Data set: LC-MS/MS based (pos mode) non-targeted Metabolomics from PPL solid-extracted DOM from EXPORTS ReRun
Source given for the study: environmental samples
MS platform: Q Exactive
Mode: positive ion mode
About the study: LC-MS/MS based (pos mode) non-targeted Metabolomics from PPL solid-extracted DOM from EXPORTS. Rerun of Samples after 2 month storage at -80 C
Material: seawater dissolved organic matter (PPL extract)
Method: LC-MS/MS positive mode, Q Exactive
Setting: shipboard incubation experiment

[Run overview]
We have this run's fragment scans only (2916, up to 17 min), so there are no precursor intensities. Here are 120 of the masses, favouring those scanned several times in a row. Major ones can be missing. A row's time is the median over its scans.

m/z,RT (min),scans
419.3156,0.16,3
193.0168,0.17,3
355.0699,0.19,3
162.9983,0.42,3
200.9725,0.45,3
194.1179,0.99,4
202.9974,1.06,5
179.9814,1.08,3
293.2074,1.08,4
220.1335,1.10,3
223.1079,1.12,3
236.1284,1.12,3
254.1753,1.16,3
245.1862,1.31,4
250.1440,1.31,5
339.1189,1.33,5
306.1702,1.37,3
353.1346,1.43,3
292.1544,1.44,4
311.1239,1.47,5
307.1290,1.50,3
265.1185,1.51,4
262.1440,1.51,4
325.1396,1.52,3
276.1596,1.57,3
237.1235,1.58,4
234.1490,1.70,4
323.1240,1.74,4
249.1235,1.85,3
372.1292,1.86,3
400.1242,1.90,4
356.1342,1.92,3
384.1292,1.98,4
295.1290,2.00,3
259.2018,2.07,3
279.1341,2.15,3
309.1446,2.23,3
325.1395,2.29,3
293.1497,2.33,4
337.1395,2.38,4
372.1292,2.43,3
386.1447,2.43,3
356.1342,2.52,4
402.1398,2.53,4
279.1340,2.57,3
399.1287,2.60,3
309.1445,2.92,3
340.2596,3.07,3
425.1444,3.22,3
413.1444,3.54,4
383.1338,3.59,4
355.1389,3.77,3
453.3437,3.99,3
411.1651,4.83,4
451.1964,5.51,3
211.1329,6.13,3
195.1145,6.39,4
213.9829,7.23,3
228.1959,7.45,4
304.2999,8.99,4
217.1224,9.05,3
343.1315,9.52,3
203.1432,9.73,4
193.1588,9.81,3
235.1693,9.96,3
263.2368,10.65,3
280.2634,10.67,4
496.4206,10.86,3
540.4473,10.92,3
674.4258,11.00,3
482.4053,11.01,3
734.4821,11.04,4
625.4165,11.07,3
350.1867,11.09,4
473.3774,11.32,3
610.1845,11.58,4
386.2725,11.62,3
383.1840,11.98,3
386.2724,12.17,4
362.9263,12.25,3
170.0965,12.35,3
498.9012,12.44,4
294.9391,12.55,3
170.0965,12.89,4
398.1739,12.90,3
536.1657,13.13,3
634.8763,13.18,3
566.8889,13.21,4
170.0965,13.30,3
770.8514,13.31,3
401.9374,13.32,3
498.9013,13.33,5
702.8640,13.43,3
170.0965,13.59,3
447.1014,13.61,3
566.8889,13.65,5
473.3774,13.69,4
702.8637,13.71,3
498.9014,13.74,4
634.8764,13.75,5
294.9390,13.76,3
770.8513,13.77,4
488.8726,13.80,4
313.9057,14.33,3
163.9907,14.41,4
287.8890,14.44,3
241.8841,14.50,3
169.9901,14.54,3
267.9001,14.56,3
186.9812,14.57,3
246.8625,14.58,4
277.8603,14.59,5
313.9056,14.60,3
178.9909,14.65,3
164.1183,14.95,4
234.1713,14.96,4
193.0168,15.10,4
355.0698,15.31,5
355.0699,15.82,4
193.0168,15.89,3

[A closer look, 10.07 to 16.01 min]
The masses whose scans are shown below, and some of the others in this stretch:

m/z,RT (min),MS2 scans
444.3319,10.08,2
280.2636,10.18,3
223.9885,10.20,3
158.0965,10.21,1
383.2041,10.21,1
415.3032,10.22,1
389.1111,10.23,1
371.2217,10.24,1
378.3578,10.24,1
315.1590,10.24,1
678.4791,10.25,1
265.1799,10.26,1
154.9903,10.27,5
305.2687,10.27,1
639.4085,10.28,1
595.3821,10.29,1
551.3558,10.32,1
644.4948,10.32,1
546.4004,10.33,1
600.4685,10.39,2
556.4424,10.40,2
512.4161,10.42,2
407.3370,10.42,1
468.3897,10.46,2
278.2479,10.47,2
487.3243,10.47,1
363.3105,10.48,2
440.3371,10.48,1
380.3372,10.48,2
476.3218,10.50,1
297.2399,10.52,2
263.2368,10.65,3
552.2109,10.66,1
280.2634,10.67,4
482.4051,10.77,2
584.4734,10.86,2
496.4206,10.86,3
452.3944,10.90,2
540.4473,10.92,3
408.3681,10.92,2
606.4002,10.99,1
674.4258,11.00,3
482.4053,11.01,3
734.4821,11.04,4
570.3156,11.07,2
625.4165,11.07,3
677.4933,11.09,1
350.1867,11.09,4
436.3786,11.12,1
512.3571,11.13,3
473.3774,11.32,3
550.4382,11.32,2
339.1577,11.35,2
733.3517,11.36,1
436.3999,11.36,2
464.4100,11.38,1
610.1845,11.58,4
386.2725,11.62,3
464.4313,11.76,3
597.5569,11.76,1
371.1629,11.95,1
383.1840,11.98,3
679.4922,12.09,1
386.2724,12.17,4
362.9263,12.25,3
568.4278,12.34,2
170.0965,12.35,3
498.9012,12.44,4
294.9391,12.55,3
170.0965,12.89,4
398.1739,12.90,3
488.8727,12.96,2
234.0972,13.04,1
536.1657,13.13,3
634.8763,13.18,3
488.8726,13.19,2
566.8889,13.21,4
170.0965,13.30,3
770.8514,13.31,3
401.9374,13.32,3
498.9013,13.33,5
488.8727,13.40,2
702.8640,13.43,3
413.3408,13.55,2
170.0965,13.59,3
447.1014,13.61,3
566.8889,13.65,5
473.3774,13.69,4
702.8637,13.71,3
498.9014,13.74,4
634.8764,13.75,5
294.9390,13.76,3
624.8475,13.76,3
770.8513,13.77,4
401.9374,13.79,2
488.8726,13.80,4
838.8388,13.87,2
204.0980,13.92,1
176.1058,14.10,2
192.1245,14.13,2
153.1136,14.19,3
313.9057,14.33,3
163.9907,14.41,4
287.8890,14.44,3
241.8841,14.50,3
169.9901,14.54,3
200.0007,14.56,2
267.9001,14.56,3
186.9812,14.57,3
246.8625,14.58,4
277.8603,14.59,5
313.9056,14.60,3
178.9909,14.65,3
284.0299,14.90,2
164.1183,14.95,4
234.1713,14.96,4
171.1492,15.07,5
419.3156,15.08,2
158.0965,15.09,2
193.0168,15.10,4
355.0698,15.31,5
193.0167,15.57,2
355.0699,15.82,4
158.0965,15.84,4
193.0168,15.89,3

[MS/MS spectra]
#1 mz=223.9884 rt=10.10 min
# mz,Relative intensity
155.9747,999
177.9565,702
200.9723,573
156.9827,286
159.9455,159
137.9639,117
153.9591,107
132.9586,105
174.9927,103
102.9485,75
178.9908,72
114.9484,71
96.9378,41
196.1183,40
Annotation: Likely inorganic or metal-containing ion.

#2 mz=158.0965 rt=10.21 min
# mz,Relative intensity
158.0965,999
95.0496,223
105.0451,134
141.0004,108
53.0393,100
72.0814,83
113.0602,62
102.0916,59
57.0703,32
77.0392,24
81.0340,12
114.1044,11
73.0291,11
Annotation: Small ions: 77.0392 C6H5+.

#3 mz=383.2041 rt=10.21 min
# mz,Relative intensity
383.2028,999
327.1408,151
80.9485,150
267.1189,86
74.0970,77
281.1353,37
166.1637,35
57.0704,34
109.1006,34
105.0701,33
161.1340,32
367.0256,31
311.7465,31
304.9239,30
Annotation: Small ions: 105.0701 C8H9+, 74.0970 C4H12N+, 57.0704 C4H9+.

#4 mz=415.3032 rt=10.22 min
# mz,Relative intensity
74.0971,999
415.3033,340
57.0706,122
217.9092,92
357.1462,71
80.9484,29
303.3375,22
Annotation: Composition C21H44NaO6+; not identified further. This ion alone may not settle the call. Much of the strong signal is not assigned to this ion.

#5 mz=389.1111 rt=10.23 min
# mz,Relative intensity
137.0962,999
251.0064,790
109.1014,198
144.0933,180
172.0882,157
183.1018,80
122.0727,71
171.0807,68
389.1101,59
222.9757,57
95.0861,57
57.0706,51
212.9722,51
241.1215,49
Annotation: Small ions: 171.0807 C12H11O+, 137.0962 C9H13O+, 109.1014 C8H13+, 95.0861 C7H11+.

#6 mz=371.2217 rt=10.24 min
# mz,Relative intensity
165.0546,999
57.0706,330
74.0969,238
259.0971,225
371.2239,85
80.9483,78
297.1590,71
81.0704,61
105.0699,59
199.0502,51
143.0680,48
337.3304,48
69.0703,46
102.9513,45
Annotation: Likely formula C23H30O4 ([M+H]+, ion C23H31O4+).
Assigned peaks:
m/z 371.2239 C23H31O4+ precursor
m/z 259.0971 C15H15O4+
m/z 165.0546 C9H9O3+
m/z 105.0699 C8H9+
m/z 81.0704 C6H9+
m/z 69.0703 C5H9+
m/z 57.0706 C4H9+
Structure candidates for C23H30O4 [M+H]+, most likely first:
COc1ccc(C(=O)c2cc(C(C)(C)C)c(O)c(C(C)(C)C)c2)cc1OC (5%)
COc1ccc(C(=O)Oc2ccc(C(C)(C)C)cc2C(C)(C)C)cc1OC (in silico) (4%)
COc1ccc(OC)c(C(=O)c2cc(C(C)(C)C)c(O)c(C(C)(C)C)c2)c1 (in silico) (4%)
COc1ccc(C(=O)Oc2ccc(C(C)(C)CC(C)(C)C)cc2)cc1OC (in silico) (3%)
something else (84%)

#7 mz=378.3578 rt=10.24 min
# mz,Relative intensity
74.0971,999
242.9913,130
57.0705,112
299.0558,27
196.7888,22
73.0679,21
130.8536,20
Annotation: Small ions: 74.0971 C4H12N+, 57.0705 C4H9+.

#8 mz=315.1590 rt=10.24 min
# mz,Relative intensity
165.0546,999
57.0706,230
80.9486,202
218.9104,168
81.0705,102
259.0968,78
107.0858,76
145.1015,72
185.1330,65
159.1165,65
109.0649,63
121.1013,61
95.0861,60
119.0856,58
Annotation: Likely formula C19H22O4 ([M+H]+, ion C19H23O4+).
Assigned peaks:
m/z 259.0968 C15H15O4+ (C4H8 lost)
m/z 185.1330 C14H17+
m/z 165.0546 C9H9O3+
m/z 159.1165 C12H15+
m/z 145.1015 C11H13+
m/z 121.1013 C9H13+
m/z 119.0856 C9H11+
m/z 109.0649 C7H9O+
m/z 107.0858 C8H11+
m/z 95.0861 C7H11+
m/z 81.0705 C6H9+
m/z 57.0706 C4H9+

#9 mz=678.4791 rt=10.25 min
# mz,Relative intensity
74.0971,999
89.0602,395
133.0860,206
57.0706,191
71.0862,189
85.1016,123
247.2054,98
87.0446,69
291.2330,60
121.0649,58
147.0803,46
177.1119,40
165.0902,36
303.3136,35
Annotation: Ion formula probably C35H68NO11+.
Assigned peaks:
m/z 291.2330 C19H31O2+
m/z 177.1119 C8H17O4+
m/z 147.0803 C10H11O+
m/z 133.0860 C6H13O3+
m/z 121.0649 C8H9O+
m/z 89.0602 C4H9O2+
m/z 87.0446 C4H7O2+
m/z 85.1016 C6H13+
m/z 71.0862 C5H11+
m/z 57.0706 C4H9+

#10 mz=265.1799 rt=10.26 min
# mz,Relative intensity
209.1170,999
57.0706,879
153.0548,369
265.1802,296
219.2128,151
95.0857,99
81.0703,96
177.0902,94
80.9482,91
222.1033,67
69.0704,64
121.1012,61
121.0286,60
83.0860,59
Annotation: Likely formula C16H24O3 ([M+H]+, ion C16H25O3+). Class: Benzene and substituted derivatives.
Assigned peaks:
m/z 265.1802 C16H25O3+ precursor
m/z 209.1170 C12H17O3+ (C4H8 lost)
m/z 153.0548 C8H9O3+
m/z 121.1012 C9H13+
m/z 121.0286 C7H5O2+
m/z 95.0857 C7H11+
m/z 83.0860 C6H11+
m/z 81.0703 C6H9+
m/z 69.0704 C5H9+
m/z 57.0706 C4H9+
Structure candidates for C16H24O3 [M+H]+, most likely first:
Methyl 3,5-di-tert-butyl-4-hydroxybenzoate, COC(=O)c1cc(C(C)(C)C)c(O)c(C(C)(C)C)c1 (52%)
something else (48%)

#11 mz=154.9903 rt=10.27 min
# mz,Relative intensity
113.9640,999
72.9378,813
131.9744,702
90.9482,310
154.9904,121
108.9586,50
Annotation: Likely inorganic or metal-containing ion.

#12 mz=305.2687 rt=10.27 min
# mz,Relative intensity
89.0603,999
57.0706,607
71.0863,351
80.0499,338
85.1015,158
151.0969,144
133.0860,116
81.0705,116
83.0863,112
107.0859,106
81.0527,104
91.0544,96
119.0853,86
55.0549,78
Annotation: Tentatively 2-[2-(2-undecoxyethoxy)ethoxy]ethanol, CCCCCCCCCCCOCCOCCOCCO or a related isomer (C17H36O4, [M+H]+). Class: Organooxygen compounds.
Assigned peaks:
m/z 151.0969 C6H15O4+
m/z 119.0853 C9H11+
m/z 107.0859 C8H11+
m/z 91.0544 C7H7+
m/z 85.1015 C6H13+
m/z 83.0863 C6H11+
m/z 81.0705 C6H9+
m/z 71.0863 C5H11+
m/z 57.0706 C4H9+
m/z 55.0549 C4H7+

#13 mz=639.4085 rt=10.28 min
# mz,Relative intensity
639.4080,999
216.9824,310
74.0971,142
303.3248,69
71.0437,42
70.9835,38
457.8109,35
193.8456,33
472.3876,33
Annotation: Composition C33H60NaO10+; not identified further. This ion alone may not settle the call.

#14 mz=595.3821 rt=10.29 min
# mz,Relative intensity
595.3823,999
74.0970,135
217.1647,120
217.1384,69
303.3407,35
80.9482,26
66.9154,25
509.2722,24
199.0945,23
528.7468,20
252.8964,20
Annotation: Composition C31H56NaO9+; not identified further. This ion alone may not settle the call.

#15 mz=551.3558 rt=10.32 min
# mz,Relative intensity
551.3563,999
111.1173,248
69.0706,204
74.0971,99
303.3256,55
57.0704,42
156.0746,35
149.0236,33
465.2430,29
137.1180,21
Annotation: Likely formula C29H52O8 ([M+Na]+, ion C29H52NaO8+). This ion alone may not settle the call.
Assigned peaks:
m/z 551.3563 C29H52NaO8+ precursor
m/z 149.0236 C8H5O3+
m/z 111.1173 C8H15+
m/z 69.0706 C5H9+
m/z 57.0704 C4H9+

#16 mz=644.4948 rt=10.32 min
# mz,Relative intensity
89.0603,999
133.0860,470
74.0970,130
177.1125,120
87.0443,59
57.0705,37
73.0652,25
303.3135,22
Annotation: Tentatively CCCCCCCCCCCCOCCOCCOCCOCCOCCOCCOCCOCCOCCOCCO or a related isomer (C32H66O11, [M+NH4]+). Class: Organooxygen compounds.
Assigned peaks:
m/z 177.1125 C8H17O4+
m/z 133.0860 C6H13O3+
m/z 89.0603 C4H9O2+
m/z 87.0443 C4H7O2+

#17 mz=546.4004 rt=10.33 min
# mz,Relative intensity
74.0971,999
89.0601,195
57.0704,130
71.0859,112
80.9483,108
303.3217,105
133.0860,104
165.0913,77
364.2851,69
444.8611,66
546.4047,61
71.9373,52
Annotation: Elutes with scan 15, and together they fit one molecule, C29H52O8, as [M+Na]+ there and [M+NH4]+ here. So this ion is probably C29H56NO8+.
Assigned peaks:
m/z 546.4047 C29H56NO8+ precursor
m/z 165.0913 C10H13O2+
m/z 71.0859 C5H11+
m/z 57.0704 C4H9+

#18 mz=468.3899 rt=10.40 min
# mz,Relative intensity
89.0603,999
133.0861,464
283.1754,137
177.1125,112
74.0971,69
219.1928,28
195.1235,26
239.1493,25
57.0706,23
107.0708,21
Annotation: Likely formula C24H50O7 ([M+NH4]+, ion C24H54NO7+). Class: Organooxygen compounds.
Assigned peaks:
m/z 283.1754 C12H27O7+
Structure candidates for C24H50O7 [M+NH4]+, most likely first:
Hexaethylene glycol monododecyl ether, CCCCCCCCCCCCOCCOCCOCCOCCOCCOCCO (38%)
CCCCCCCCCCC(C)OCCOCCOCCOCCOCCOCCO (in silico) (5%)
something else (57%)

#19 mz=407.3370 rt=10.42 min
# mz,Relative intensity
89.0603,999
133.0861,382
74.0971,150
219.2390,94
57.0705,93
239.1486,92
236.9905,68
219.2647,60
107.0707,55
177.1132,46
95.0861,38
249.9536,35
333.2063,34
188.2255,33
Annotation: Likely Laureth-5, CCCCCCCCCCCCOCCOCCOCCOCCOCCO or a close isomer (C22H46O6, [M+H]+). Class: Organooxygen compounds.
Assigned peaks:
m/z 107.0707 C4H11O3+
m/z 57.0705 C4H9+

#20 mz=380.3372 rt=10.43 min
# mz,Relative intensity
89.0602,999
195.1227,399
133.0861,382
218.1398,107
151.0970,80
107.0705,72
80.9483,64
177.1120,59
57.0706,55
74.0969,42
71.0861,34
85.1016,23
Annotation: Tentatively 3,6,9,12-Tetraoxatetracosan-1-ol, CCCCCCCCCCCCOCCOCCOCCOCCO or a related isomer (C20H42O5, [M+NH4]+). Class: Organooxygen compounds.
Assigned peaks:
m/z 195.1227 C8H19O5+
m/z 151.0970 C6H15O4+
m/z 107.0705 C4H11O3+
m/z 57.0706 C4H9+

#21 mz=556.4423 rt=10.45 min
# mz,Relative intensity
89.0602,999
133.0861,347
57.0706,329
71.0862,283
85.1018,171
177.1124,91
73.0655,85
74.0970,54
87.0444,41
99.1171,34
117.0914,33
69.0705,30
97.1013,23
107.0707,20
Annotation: Likely Octaethylene glycol monododecyl ether, CCCCCCCCCCCCOCCOCCOCCOCCOCCOCCOCCOCCO or a close isomer (C28H58O9, [M+NH4]+).
Assigned peaks:
m/z 177.1124 C8H17O4+
m/z 133.0861 C6H13O3+
m/z 89.0602 C4H9O2+
m/z 87.0444 C4H7O2+
m/z 85.1018 C6H13+
m/z 73.0655 C4H9O+
m/z 71.0862 C5H11+
m/z 57.0706 C4H9+

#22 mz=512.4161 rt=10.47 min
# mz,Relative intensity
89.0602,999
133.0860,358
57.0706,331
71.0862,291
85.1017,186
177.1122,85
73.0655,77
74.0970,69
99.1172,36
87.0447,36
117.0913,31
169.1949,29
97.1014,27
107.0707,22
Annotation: Tentatively Dodecylheptaglycol, CCCCCCCCCCCCOCCOCCOCCOCCOCCOCCOCCO or a related isomer (C26H54O8, [M+NH4]+). Class: Organooxygen compounds.
Assigned peaks:
m/z 177.1122 C8H17O4+
m/z 133.0860 C6H13O3+
m/z 89.0602 C4H9O2+
m/z 85.1017 C6H13+
m/z 73.0655 C4H9O+
m/z 71.0862 C5H11+
m/z 57.0706 C4H9+

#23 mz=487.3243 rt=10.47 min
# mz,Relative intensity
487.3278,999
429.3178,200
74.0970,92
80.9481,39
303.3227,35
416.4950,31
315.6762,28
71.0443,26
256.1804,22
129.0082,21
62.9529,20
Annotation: Ion formula probably C24H48NaO8+. This scan alone may not settle the call.

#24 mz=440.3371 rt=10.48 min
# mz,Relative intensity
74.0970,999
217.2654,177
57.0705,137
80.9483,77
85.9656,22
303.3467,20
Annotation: Ion formula probably C25H46NO5+.
Assigned peaks:
m/z 74.0970 C4H12N+
m/z 57.0705 C4H9+
Structure candidates, most likely first:
octadecyl 3,4,5-trihydroxybenzoate, CCCCCCCCCCCCCCCCCCOC(=O)c1cc(O)c(O)c(O)c1 as [M+NH4]+ (7%)
Panclicin C, CCCCCCCC(CC1OC(=O)C1CCCCCCCC(C)C)OC(=O)CNC=O as [M+H]+ (5%)
something else (88%)

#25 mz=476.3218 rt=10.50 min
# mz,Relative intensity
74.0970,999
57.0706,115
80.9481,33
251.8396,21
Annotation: Small ions: 74.0970 C4H12N+. Tentative formulas, best first: C24H46NO8+ 0.31.

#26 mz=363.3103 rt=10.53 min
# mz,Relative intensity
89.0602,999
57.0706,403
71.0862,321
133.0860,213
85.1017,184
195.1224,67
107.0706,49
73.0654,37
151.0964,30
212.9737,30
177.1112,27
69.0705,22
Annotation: Appears at about the same time as scan 20, and together they fit one molecule, C20H42O5, as [M+NH4]+ there and [M+H]+ here. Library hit: 3,6,9,12-Tetraoxatetracosan-1-ol; C20H42O5; [M+H]+; CCCCCCCCCCCCOCCOCCOCCOCCO. The spectrum does not place double bonds or branches.
Assigned peaks:
m/z 195.1224 C8H19O5+
m/z 151.0964 C6H15O4+
m/z 107.0706 C4H11O3+
m/z 85.1017 C6H13+
m/z 73.0654 C4H9O+
m/z 71.0862 C5H11+
m/z 69.0705 C5H9+
m/z 57.0706 C4H9+

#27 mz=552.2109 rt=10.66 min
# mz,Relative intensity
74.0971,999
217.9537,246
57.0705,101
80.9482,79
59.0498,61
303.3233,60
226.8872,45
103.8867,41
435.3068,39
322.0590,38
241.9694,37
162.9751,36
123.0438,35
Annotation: Small ions: 74.0971 C4H12N+, 59.0498 C3H7O+, 57.0705 C4H9+.

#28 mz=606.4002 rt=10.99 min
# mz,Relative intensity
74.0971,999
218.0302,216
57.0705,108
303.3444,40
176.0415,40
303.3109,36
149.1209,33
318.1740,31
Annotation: Small ions: 74.0971 C4H12N+, 57.0705 C4H9+.

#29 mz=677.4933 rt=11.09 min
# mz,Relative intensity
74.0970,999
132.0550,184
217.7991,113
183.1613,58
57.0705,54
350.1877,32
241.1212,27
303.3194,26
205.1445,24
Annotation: Small ions: 74.0970 C4H12N+, 57.0705 C4H9+.

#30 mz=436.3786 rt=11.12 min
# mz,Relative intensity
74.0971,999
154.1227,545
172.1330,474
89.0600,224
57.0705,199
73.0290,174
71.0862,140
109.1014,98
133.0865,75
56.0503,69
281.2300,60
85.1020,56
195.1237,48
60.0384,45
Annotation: Composition C27H50NO3+; not identified further.
Assigned peaks:
m/z 172.1330 C9H18NO2+
m/z 154.1227 C9H16NO+
m/z 109.1014 C8H13+
m/z 85.1020 C6H13+
m/z 74.0971 C4H12N+
m/z 73.0290 C3H5O2+
m/z 71.0862 C5H11+
m/z 57.0705 C4H9+
m/z 56.0503 C3H6N+

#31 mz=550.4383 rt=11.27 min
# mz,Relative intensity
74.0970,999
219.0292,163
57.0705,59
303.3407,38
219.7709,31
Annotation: Small ions: 74.0970 C4H12N+, 57.0705 C4H9+.

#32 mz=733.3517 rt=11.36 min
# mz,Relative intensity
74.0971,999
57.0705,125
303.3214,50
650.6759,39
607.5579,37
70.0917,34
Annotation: Small ions: 74.0971 C4H12N+, 57.0705 C4H9+.

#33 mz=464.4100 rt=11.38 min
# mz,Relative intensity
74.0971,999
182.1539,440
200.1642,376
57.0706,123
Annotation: Ion formula probably C29H54NO3+.
Assigned peaks:
m/z 200.1642 C11H22NO2+
m/z 182.1539 C11H20NO+
m/z 74.0971 C4H12N+
m/z 57.0706 C4H9+

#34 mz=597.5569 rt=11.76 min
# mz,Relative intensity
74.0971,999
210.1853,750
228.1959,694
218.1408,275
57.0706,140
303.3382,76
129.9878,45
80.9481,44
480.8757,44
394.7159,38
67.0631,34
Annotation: Tentative formulas, best first: C36H73N2O4+ 0.81. The first would be C36H72N2O4 as [M+H]+. Under C36H73N2O4+: fragments: 228.1959 C13H26NO2+, 210.1853 C13H24NO+, 74.0971 C4H12N+, 57.0706 C4H9+.

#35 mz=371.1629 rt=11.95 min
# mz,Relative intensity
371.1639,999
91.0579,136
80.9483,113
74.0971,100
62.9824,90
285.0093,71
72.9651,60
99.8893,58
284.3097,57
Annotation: Likely siloxane background ion. This scan alone may not settle the call.

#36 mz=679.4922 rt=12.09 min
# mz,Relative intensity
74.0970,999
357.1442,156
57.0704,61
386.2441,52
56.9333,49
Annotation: Small ions: 74.0970 C4H12N+, 57.0704 C4H9+.

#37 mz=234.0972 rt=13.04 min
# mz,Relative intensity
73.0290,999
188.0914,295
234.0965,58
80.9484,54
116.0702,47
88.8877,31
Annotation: Composition C9H16NO6+; not identified further. Class: Carboxylic acids and derivatives.
Assigned peaks:
m/z 234.0965 C9H16NO6+ precursor
m/z 188.0914 C8H14NO4+ (CH2O2 lost)
m/z 116.0702 C5H10NO2+
m/z 73.0290 C3H5O2+
Structure candidates for C9H15NO6 [M+H]+, most likely first:
2-[bis(2-formyloxyethyl)amino]ethyl formate, O=COCCN(CCOC=O)CCOC=O (42%)
3-[bis(2-formyloxyethyl)amino]propanoic acid, O=COCCN(CCOC=O)CCC(=O)O (5%)
3-[bis(2-carboxyethyl)amino]propanoic acid, O=C(O)CCN(CCC(=O)O)CCC(=O)O (4%)
something else (49%)

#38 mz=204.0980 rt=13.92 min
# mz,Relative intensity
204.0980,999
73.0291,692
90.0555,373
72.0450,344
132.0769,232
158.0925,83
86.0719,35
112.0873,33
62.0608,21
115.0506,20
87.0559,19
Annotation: Ion formula probably C7H14N3O4+.
Assigned peaks:
m/z 204.0980 C7H14N3O4+ precursor
m/z 158.0925 C6H12N3O2+ (CH2O2 lost)
m/z 132.0769 C4H10N3O2+ (C3H4O2 lost)
m/z 112.0873 C5H10N3+ (C2H4O4 lost)
m/z 90.0555 C3H8NO2+
m/z 86.0719 C3H8N3+
m/z 73.0291 C3H5O2+
m/z 72.0450 C3H6NO+

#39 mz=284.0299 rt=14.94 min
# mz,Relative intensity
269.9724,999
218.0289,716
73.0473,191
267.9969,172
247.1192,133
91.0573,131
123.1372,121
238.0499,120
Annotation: Likely inorganic or metal-containing ion. This scan alone may not settle the call.

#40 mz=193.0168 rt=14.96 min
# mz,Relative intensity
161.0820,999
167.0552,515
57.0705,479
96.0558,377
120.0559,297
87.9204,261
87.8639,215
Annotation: Likely siloxane background ion. This scan alone may not settle the call.

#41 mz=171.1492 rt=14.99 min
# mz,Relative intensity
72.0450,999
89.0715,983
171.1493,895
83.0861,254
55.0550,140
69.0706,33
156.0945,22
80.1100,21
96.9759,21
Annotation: Likely formula C9H18N2O ([M+H]+, ion C9H19N2O+).
Assigned peaks:
m/z 171.1493 C9H19N2O+ precursor
m/z 89.0715 C3H9N2O+ (C6H10 lost)
m/z 83.0861 C6H11+ (C3H8N2O lost)
m/z 72.0450 C3H6NO+ (C6H13N lost)
m/z 55.0550 C4H7+
Structure candidates for C9H18N2O [M+H]+, most likely first:
3-Cyclohexyl-1,1-dimethylurea, CN(C)C(=O)NC1CCCCC1 (19%)
something else (81%)

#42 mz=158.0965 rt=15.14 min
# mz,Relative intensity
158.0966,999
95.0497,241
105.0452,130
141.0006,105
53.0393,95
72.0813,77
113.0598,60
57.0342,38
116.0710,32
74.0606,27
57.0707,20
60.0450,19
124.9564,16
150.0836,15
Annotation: Composition C11H12N+; not identified further. May be an in-source fragment.

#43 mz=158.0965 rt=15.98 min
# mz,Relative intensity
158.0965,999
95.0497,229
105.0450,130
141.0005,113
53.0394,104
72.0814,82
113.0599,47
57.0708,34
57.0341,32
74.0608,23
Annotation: Ion formula probably C11H12N+. May be an in-source fragment.

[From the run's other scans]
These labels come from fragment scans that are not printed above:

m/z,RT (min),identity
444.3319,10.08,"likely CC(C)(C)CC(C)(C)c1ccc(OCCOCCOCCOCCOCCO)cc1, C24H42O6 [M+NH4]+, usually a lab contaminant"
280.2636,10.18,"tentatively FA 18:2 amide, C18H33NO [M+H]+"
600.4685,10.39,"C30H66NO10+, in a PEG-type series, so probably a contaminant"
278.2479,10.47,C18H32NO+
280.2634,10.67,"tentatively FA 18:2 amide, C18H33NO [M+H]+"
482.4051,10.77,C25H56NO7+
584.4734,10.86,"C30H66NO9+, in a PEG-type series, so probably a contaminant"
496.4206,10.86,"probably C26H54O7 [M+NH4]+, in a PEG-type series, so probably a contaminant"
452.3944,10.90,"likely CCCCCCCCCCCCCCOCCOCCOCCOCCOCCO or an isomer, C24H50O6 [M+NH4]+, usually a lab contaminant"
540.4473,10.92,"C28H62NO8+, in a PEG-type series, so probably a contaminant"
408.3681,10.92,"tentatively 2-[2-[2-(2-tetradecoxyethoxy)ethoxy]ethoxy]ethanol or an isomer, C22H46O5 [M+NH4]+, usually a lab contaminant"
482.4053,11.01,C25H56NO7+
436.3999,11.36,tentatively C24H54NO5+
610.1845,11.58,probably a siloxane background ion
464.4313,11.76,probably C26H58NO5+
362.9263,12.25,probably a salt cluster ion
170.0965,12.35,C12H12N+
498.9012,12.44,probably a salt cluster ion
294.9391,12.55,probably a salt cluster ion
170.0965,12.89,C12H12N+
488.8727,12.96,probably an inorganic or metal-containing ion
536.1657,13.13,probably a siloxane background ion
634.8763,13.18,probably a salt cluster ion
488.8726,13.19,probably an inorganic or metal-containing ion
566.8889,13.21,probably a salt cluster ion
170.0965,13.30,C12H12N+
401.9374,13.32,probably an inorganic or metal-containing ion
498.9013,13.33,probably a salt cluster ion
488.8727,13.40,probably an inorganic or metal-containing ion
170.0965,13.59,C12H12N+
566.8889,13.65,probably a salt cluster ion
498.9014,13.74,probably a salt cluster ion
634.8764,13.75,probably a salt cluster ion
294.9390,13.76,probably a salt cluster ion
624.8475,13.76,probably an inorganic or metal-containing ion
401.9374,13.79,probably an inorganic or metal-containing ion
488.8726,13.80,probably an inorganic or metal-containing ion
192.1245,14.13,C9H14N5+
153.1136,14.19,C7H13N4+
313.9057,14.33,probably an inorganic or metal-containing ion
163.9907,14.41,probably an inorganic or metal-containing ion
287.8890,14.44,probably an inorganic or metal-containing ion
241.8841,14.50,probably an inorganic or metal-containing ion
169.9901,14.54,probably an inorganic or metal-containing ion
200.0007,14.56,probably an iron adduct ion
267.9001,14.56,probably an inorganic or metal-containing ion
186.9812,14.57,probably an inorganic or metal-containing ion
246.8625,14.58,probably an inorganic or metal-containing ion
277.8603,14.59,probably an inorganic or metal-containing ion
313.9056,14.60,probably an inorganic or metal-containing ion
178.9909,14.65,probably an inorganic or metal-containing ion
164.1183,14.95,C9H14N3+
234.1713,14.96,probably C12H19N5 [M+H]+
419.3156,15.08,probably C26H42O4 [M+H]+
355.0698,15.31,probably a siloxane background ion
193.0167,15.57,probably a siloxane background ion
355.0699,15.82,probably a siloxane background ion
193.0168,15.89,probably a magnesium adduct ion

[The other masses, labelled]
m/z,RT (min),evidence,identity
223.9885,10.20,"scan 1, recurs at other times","probably an inorganic or metal-containing ion (perhaps background, or a peak's tail)"
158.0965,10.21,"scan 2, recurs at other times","unknown (perhaps background, or a peak's tail)"
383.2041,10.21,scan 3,unknown
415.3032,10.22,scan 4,probably C21H44NaO6+ (the spectrum may be mixed)
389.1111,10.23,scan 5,unknown
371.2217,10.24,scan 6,probably C23H30O4 [M+H]+
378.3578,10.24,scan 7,unknown
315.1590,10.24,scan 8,probably C19H22O4 [M+H]+
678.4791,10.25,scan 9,tentatively C35H68NO11+
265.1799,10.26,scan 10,probably C16H24O3 [M+H]+
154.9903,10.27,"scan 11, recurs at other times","probably an inorganic or metal-containing ion (perhaps background, or a peak's tail)"
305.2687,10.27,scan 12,"tentatively 2-[2-(2-undecoxyethoxy)ethoxy]ethanol or an isomer, C17H36O4 [M+H]+, usually a lab contaminant"
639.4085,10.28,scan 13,probably C33H60NaO10+
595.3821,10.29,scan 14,probably C31H56NaO9+
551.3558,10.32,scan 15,probably C29H52O8 [M+Na]+
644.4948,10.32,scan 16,"tentatively CCCCCCCCCCCCOCCOCCOCCOCCOCCOCCOCCOCCOCCOCCO or an isomer, C32H66O11 [M+NH4]+, usually a lab contaminant"
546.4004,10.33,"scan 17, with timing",probably [M+NH4]+ of the molecule that gives 551.3558 (C29H52O8)
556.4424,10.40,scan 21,"likely Octaethylene glycol monododecyl ether or an isomer, C28H58O9 [M+NH4]+, usually a lab contaminant"
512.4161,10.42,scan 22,"tentatively Dodecylheptaglycol or an isomer, C26H54O8 [M+NH4]+, usually a lab contaminant"
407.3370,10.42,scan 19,"likely Laureth-5 or an isomer, C22H46O6 [M+H]+, usually a lab contaminant"
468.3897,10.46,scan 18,"probably C24H50O7 [M+NH4]+, in a PEG-type series, so probably a contaminant"
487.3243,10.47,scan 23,tentatively C24H48NaO8+
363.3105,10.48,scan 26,"putatively 3,6,9,12-Tetraoxatetracosan-1-ol or an isomer, C20H42O5 [M+H]+, usually a lab contaminant"
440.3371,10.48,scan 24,tentatively C25H46NO5+
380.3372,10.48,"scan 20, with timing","probably [M+NH4]+ of the molecule that gives 363.3105 (putatively 3,6,9,12-Tetraoxatetracosan-1-ol or an isomer), usually a lab contaminant"
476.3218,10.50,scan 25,unknown
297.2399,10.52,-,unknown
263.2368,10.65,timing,probably [M+H-NH3]+ of the molecule that gives 280.2634 (tentatively FA 18:2 amide)
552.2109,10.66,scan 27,unknown
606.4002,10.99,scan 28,unknown
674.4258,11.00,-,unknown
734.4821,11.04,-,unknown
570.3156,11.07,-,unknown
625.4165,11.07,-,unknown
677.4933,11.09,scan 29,unknown
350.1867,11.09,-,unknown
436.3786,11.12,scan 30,C27H50NO3+
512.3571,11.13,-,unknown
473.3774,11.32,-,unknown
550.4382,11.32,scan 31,unknown
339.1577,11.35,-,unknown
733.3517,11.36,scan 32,unknown
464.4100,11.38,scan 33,tentatively C29H54NO3+
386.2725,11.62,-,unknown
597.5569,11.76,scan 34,unknown
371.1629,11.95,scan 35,probably a siloxane background ion
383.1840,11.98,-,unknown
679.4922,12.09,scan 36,unknown
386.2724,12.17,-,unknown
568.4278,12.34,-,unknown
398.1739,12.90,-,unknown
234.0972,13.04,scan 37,C9H16NO6+
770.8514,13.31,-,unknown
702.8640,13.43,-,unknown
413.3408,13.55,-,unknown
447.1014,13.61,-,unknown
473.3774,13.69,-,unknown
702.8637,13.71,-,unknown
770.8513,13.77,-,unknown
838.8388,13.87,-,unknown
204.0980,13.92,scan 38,tentatively C7H14N3O4+
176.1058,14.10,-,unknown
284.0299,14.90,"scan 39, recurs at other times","probably an inorganic or metal-containing ion (perhaps background, or a peak's tail)"
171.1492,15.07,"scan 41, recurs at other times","probably C9H18N2O [M+H]+ (perhaps background, or a peak's tail)"
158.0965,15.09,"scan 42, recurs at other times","probably C11H12N+ (perhaps background, or a peak's tail)"
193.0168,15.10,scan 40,probably a siloxane background ion
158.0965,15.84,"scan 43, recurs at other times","tentatively C11H12N+ (perhaps background, or a peak's tail)"

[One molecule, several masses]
- At 10.32 min, 2 masses probably come from one molecule, C29H52O8: 551.3558 [M+Na]+ and 546.4004 [M+NH4]+.
- At 10.48 min, 2 masses probably come from one molecule, putatively 3,6,9,12-Tetraoxatetracosan-1-ol or an isomer (C20H42O5), usually a lab contaminant: 363.3105 [M+H]+ and 380.3372 [M+NH4]+.
- At 10.67 min, 2 masses probably come from one molecule, tentatively FA 18:2 amide (C18H33NO): 280.2634 [M+H]+ and 263.2368 [M+H-NH3]+.